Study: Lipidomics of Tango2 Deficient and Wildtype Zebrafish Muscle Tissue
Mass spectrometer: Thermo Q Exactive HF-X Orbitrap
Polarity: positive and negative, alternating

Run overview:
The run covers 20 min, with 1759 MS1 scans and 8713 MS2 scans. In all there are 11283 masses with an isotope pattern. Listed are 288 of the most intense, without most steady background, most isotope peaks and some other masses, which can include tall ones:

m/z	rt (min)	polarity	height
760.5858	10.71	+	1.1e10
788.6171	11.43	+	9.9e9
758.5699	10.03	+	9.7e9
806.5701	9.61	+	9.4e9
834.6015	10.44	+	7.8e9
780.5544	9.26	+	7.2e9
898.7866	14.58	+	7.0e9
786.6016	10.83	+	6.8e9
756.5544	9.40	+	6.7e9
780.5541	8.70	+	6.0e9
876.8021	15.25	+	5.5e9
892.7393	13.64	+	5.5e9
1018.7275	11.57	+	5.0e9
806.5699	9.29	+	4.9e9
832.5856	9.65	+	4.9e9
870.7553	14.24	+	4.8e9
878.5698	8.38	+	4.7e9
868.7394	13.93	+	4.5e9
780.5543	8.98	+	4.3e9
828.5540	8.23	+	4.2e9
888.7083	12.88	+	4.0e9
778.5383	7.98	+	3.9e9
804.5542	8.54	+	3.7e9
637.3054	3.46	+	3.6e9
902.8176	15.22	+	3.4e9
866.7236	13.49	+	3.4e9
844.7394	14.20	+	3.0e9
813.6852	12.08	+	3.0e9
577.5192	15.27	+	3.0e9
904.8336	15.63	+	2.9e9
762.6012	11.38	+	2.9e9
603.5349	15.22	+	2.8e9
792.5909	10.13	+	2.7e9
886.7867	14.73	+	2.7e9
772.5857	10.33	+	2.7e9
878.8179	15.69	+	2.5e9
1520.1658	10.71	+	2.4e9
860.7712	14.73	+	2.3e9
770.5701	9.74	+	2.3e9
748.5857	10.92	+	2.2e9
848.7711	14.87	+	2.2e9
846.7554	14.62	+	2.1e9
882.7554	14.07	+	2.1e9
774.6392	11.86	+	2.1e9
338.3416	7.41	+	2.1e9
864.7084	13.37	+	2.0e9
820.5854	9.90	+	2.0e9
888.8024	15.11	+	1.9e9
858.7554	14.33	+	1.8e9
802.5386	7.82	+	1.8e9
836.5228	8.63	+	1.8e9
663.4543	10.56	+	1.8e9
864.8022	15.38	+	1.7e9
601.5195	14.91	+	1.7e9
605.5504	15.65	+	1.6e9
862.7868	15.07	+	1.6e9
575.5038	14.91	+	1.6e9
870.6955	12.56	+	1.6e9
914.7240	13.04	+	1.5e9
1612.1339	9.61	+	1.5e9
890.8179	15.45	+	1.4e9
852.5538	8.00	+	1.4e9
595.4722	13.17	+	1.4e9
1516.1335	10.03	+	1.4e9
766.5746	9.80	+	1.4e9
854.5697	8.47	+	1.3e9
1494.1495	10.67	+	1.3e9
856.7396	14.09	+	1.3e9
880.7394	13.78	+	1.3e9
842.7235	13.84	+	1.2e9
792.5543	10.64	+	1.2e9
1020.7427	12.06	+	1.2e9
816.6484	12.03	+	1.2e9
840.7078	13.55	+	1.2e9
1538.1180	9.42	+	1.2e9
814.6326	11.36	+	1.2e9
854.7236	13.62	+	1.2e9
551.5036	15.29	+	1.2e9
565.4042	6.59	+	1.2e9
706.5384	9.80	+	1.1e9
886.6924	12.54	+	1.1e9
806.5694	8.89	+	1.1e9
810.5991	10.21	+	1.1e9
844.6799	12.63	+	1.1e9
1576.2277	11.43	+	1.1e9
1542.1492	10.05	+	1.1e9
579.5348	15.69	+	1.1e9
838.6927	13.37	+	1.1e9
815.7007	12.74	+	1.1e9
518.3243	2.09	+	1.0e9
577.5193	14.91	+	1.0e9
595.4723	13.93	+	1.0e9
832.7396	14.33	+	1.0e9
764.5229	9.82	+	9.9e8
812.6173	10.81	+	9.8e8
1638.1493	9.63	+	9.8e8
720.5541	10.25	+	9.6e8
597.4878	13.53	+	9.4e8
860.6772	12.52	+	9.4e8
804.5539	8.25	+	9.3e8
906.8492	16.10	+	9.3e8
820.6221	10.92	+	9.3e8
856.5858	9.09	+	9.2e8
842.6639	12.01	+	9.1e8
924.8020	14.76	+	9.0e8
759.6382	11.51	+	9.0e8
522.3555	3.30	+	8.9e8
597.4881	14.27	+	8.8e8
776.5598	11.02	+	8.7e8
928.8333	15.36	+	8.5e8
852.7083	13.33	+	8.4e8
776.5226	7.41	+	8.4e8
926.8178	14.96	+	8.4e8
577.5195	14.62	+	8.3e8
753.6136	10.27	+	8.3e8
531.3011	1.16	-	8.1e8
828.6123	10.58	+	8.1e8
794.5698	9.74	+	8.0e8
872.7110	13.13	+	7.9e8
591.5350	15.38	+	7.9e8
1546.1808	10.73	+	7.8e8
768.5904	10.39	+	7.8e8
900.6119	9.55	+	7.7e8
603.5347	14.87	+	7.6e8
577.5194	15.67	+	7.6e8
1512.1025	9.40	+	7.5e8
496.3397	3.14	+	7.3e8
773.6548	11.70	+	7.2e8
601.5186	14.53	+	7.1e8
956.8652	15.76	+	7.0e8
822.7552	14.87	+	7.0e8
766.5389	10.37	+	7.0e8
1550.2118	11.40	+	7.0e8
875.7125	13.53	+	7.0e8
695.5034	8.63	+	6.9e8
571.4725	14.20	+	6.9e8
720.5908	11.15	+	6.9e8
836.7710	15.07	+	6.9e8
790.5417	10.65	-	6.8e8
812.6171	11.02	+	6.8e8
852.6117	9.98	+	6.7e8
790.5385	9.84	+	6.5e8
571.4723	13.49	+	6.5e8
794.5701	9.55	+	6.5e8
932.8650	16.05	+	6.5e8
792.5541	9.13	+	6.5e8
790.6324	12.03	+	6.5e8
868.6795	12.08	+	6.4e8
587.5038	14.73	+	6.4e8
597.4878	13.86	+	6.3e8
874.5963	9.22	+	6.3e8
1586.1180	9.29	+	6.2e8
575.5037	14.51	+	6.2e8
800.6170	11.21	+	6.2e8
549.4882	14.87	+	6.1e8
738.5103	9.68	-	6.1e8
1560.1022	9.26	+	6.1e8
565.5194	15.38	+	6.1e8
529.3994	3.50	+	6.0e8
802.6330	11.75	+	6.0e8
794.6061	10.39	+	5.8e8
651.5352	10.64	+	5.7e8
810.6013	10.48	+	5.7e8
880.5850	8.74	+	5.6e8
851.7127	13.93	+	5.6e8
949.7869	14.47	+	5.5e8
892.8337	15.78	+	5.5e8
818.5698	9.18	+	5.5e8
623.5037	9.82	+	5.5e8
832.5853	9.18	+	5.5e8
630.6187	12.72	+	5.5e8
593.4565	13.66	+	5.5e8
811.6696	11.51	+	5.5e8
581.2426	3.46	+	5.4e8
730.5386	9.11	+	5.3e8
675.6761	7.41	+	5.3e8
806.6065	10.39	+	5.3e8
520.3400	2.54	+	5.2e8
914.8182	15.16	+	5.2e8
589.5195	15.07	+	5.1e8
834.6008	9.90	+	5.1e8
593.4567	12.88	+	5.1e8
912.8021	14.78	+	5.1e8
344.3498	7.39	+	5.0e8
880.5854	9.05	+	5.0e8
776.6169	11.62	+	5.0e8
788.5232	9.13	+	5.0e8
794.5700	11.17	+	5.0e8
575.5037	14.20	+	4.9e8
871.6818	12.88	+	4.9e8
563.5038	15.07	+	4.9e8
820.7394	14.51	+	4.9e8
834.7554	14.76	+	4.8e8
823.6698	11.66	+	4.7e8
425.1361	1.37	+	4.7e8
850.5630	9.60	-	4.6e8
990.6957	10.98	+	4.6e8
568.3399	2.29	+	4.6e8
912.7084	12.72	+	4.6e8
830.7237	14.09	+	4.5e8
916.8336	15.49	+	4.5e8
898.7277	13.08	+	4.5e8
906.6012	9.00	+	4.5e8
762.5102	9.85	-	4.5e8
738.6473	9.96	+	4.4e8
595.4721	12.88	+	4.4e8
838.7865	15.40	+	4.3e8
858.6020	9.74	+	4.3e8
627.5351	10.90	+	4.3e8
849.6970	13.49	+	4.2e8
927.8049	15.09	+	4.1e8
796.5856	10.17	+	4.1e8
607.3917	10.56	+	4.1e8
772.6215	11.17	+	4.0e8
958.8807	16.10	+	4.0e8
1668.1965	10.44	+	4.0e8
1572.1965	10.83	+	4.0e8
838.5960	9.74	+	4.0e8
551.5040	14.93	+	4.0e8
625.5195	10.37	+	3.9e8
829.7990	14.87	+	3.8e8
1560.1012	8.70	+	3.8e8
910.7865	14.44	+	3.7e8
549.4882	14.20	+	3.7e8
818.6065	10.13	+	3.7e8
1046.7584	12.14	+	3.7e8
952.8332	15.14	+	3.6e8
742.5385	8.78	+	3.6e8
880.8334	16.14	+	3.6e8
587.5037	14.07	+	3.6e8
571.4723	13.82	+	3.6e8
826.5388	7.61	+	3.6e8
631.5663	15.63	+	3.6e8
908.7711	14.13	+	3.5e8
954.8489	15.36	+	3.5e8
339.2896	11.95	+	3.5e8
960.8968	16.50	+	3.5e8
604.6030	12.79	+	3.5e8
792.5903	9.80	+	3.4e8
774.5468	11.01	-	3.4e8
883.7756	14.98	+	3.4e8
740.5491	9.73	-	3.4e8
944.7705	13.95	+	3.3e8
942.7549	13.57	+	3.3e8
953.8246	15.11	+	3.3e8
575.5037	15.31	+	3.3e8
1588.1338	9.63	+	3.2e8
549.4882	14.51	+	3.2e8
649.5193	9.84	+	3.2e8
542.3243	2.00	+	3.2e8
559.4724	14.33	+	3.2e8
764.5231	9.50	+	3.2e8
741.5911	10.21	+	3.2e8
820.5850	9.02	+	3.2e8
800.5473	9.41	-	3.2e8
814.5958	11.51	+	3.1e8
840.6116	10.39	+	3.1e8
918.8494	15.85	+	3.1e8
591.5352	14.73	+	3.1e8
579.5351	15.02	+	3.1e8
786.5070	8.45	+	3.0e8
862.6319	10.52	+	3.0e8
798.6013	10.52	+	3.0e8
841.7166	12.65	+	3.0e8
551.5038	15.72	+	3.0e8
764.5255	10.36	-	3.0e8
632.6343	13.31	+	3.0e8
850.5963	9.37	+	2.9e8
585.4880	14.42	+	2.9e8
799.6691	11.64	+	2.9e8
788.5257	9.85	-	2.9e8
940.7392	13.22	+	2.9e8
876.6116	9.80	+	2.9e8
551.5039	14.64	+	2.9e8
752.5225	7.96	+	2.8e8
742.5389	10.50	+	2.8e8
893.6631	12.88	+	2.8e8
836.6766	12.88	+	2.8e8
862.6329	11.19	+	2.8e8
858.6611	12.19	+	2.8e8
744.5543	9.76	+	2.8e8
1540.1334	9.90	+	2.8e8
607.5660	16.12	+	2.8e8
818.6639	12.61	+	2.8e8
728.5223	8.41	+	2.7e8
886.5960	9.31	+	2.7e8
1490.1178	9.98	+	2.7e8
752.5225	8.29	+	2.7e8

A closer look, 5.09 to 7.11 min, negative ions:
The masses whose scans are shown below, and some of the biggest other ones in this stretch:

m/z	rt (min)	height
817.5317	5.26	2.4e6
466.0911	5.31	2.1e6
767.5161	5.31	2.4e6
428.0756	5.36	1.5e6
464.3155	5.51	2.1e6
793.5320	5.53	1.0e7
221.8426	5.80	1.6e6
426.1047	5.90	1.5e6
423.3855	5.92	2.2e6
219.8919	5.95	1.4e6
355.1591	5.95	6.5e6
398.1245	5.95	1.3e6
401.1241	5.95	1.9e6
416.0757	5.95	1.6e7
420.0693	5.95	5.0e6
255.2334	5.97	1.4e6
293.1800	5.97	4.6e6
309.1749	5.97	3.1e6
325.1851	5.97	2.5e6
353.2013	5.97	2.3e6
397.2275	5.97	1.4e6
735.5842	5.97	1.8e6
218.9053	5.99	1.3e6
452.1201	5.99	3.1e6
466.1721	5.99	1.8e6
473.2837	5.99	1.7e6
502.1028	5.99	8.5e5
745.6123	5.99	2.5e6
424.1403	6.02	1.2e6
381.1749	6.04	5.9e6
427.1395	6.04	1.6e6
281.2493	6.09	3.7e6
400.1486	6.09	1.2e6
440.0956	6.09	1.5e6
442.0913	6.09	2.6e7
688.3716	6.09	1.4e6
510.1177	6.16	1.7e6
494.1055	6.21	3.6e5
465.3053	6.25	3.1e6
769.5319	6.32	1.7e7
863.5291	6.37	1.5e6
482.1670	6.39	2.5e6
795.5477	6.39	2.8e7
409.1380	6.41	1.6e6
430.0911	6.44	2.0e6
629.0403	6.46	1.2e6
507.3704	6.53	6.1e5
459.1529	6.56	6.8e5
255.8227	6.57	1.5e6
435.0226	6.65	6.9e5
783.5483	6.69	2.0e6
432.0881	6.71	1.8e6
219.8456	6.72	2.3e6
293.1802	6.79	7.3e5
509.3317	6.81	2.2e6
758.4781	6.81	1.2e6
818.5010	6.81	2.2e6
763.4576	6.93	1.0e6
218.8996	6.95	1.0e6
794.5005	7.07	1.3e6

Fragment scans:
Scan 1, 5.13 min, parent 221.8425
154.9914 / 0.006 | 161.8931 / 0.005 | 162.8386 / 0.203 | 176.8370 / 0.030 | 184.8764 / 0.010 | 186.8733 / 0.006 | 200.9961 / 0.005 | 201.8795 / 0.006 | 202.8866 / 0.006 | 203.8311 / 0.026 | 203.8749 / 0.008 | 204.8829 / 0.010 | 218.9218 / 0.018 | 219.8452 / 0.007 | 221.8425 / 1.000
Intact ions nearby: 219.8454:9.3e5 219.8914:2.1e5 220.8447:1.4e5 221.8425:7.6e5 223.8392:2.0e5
Reads as inorganic or metal-containing ion.

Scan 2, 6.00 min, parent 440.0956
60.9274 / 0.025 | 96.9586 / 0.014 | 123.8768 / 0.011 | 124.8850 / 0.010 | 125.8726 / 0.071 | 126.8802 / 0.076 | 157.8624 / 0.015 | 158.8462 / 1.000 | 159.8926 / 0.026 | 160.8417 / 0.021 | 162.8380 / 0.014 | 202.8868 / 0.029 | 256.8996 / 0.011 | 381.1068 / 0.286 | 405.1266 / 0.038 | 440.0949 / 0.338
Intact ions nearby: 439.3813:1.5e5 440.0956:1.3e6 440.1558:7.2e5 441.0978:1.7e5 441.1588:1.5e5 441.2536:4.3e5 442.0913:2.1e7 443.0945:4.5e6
Reads as inorganic or metal-containing ion.

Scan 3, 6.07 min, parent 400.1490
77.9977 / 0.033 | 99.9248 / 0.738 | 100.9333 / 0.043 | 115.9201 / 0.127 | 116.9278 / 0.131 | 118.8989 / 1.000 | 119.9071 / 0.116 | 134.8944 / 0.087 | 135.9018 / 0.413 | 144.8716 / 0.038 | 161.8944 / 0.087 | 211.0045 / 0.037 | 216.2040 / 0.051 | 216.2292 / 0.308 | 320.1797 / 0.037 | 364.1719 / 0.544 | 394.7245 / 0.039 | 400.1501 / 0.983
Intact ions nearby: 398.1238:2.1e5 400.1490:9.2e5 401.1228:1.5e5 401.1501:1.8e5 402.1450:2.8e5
Likely chromium adduct ion: CrC18H33O4Cl-.

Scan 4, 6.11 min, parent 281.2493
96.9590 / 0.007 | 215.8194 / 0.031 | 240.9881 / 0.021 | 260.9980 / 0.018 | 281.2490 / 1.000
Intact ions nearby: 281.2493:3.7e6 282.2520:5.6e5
Best ion formula, uncertain: C18H33O2-.

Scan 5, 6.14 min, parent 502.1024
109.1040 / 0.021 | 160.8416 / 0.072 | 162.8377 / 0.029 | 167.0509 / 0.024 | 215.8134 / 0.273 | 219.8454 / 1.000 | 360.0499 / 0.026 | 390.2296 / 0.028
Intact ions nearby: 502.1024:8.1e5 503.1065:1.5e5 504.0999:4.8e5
Reads as inorganic or metal-containing ion.

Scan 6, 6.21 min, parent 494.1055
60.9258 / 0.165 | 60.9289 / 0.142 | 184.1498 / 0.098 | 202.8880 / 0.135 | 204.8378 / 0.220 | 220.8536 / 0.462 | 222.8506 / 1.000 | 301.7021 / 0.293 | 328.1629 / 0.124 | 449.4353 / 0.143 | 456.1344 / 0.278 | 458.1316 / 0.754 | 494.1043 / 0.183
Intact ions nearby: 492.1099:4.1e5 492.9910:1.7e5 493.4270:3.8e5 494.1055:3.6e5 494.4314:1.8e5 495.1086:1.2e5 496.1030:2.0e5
Reads as inorganic or metal-containing ion. The spectrum may be mixed.

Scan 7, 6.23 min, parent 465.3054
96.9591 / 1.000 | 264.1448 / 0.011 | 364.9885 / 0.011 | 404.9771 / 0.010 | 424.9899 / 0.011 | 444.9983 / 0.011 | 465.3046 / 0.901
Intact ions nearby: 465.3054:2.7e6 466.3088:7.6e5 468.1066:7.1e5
Tentatively cholesterol sulfate, CC(C)CCCC(C)C1CCC2C3CC=C4CC(OS(=O)(=O)O)CCC4(C)C3CCC12C (C27H46O4S, [M-H]-).

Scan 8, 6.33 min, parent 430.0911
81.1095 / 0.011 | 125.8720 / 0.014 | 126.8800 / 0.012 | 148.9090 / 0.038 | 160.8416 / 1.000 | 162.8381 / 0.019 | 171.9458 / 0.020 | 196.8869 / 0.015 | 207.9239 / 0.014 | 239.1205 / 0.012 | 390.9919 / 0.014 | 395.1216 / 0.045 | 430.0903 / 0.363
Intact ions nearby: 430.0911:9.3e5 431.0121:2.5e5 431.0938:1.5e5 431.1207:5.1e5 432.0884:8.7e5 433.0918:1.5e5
Reads as inorganic or metal-containing ion.

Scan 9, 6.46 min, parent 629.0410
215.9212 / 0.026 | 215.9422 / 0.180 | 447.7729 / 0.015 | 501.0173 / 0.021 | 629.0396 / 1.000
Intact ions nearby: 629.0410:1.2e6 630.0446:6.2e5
Reads as inorganic or metal-containing ion.

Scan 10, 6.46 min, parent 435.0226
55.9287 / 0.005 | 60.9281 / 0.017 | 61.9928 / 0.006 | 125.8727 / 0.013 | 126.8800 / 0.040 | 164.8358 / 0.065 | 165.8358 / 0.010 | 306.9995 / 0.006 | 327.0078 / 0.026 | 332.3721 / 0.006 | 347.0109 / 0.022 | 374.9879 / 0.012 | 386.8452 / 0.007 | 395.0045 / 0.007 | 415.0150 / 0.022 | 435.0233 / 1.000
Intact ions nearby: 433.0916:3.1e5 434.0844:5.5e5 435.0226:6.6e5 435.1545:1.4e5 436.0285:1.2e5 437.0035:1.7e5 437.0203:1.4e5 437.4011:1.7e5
Reads as inorganic or metal-containing ion.

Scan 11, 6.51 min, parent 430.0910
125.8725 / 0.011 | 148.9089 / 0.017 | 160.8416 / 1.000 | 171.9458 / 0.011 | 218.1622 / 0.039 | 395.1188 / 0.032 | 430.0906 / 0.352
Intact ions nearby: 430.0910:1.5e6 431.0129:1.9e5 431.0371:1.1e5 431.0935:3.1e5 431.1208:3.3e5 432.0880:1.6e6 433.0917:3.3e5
Reads as inorganic or metal-containing ion.

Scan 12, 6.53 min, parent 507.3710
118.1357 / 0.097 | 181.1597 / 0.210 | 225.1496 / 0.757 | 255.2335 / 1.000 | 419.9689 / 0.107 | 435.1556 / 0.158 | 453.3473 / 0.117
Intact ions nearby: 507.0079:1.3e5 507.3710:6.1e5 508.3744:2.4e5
Best ion formula, uncertain: C30H51O6-.
Peak formulas, by exact mass:
  181.1597 C12H21O-
  225.1496 C13H21O3-
  255.2335 C16H31O2-

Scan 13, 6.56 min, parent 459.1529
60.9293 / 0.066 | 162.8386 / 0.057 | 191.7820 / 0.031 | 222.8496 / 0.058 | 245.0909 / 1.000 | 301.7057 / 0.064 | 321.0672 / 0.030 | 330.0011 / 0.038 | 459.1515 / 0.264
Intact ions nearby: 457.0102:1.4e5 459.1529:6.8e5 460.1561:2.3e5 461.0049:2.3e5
Candidate ion formulas, none certain: C21H23N4O8-, score 0.15.

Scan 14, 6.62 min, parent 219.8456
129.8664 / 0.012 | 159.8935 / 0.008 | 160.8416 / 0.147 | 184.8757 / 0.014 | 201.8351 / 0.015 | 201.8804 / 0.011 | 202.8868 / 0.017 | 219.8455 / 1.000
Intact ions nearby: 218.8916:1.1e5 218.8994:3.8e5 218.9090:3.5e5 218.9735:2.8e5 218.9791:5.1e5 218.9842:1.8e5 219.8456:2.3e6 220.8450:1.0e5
Reads as inorganic or metal-containing ion.

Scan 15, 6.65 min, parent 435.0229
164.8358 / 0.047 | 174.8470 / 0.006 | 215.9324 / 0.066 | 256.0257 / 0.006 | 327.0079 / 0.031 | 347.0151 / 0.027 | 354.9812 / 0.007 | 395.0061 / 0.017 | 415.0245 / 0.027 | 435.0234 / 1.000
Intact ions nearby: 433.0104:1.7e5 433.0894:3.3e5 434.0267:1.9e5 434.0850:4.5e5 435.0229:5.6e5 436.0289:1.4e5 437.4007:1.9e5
Reads as inorganic or metal-containing ion. This scan alone may not settle the call.

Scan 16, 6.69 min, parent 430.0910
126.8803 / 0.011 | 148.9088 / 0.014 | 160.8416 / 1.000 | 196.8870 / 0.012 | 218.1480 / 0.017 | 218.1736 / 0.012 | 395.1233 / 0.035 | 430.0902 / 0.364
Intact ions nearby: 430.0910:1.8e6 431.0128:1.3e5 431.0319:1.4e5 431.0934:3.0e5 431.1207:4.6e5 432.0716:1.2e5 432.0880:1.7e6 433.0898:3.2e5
Reads as inorganic or metal-containing ion.

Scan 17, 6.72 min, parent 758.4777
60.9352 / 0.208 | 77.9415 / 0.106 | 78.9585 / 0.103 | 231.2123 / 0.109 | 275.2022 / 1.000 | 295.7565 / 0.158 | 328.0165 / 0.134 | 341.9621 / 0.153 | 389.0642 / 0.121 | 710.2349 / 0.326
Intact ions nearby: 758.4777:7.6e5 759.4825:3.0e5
Likely the lipid PE 38:8 (C43H70NO8P, [M-H]-).
Peak formulas, by exact mass:
  78.9585 O3P-
  231.2123 C17H27-
  275.2022 C18H27O2-
  328.0165 C16H9O6P-•

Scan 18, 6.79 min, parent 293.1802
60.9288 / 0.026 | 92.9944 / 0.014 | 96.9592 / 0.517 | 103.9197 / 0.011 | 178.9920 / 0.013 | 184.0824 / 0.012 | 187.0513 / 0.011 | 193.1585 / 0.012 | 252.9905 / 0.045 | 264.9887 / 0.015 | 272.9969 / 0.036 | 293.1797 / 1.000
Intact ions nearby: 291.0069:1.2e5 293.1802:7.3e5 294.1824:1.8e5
Likely formula C14H30O4S ([M-H]-, ion C14H29O4S-).

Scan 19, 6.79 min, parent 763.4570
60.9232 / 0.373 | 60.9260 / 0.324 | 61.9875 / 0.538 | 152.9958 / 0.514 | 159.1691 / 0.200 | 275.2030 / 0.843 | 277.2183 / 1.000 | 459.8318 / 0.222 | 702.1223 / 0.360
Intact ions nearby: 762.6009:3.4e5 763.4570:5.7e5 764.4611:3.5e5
Fragments are those of a phosphatidylglycerol (or its isomer BMP). Mass fits PG 18:3_18:4, C42H69O10P, as [M-H]-. Chain lengths come from the fragments; sn-positions and double-bond positions are open.
Peak formulas, by exact mass:
  152.9958 C3H6O5P-
  275.2030 C18H27O2-
  277.2183 C18H29O2-

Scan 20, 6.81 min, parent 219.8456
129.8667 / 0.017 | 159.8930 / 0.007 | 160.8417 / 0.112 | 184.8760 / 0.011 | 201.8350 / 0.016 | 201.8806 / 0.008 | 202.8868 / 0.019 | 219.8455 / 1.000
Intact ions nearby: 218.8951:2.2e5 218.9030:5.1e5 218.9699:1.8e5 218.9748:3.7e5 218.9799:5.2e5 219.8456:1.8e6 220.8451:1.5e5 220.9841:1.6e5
Reads as inorganic or metal-containing ion.

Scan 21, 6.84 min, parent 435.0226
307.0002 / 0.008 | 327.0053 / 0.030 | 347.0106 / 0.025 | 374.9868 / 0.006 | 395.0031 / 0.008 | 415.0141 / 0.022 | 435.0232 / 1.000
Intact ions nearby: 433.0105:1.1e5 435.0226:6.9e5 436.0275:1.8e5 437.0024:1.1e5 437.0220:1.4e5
Reads as inorganic or metal-containing ion. This scan alone may not settle the call.

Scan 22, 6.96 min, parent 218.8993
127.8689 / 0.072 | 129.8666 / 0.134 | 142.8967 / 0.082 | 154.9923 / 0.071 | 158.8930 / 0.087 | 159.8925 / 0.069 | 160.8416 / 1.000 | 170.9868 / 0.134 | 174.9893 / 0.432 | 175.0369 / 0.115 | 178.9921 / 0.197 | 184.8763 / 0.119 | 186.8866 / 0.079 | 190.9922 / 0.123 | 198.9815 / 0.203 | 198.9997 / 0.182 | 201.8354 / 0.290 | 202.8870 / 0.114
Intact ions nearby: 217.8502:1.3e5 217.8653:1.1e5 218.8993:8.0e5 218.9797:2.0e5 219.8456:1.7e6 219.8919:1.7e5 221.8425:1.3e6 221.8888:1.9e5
Reads as inorganic or metal-containing ion.

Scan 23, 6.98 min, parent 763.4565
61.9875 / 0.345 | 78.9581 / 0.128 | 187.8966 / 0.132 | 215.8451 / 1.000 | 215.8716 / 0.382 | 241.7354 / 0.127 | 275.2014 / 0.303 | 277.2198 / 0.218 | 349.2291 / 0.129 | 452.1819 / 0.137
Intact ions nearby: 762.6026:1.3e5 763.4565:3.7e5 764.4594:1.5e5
Best ion formula, uncertain: C42H68O10P-. Some main peaks are unassigned, so the spectrum may be mixed.

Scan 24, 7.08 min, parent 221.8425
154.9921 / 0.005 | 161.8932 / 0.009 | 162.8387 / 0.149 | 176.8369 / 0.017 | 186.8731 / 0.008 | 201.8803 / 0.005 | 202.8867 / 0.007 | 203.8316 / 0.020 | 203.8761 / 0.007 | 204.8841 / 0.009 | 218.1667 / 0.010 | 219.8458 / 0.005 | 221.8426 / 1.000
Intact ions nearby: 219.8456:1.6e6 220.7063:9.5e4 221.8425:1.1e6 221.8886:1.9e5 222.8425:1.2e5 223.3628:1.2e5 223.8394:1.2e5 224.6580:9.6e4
Reads as inorganic or metal-containing ion.

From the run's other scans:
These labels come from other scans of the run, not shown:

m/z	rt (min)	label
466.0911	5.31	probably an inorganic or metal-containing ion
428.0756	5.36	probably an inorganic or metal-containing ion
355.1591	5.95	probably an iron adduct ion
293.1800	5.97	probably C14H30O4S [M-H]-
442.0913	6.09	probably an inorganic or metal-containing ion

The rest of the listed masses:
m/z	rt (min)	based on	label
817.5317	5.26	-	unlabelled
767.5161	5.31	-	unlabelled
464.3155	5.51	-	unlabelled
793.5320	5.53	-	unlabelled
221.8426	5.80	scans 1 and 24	probably an inorganic or metal-containing ion
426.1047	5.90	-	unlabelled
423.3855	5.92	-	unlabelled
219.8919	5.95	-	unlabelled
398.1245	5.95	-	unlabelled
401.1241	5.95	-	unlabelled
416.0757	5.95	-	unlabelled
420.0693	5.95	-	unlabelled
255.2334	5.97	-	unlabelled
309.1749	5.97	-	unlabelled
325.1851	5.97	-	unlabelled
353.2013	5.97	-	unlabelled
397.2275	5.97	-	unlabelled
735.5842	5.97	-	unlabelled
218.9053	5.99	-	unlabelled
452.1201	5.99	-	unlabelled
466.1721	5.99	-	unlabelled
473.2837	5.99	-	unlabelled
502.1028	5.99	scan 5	probably an inorganic or metal-containing ion
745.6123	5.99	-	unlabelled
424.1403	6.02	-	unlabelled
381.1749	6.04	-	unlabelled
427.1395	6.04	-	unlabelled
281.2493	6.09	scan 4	tentatively C18H33O2-
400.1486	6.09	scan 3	probably a chromium adduct ion
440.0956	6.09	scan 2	probably an inorganic or metal-containing ion
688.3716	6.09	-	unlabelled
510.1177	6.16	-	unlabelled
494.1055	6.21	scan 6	probably an inorganic or metal-containing ion
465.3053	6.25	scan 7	tentatively cholesterol sulfate, C27H46O4S [M-H]-
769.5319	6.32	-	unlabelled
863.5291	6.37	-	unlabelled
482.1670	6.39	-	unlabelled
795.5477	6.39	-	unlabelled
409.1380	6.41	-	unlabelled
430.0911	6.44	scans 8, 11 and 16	probably an inorganic or metal-containing ion
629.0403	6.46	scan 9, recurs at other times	probably an inorganic or metal-containing ion (perhaps background, or a peak's tail)
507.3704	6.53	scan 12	tentatively C30H51O6-
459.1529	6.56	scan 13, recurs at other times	unlabelled (perhaps background, or a peak's tail)
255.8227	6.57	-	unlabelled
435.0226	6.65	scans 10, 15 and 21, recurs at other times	probably an inorganic or metal-containing ion (perhaps background, or a peak's tail)
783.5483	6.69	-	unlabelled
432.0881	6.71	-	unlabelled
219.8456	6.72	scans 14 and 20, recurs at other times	probably an inorganic or metal-containing ion (perhaps background, or a peak's tail)
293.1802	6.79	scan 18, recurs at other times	probably C14H30O4S [M-H]- (perhaps background, or a peak's tail)
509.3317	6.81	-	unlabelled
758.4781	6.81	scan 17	likely PE 38:8, C43H70NO8P [M-H]-
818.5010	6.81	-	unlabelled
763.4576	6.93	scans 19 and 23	PG 18:3_18:4 or its isomer BMP, C42H69O10P [M-H]-
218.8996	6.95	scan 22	probably an inorganic or metal-containing ion
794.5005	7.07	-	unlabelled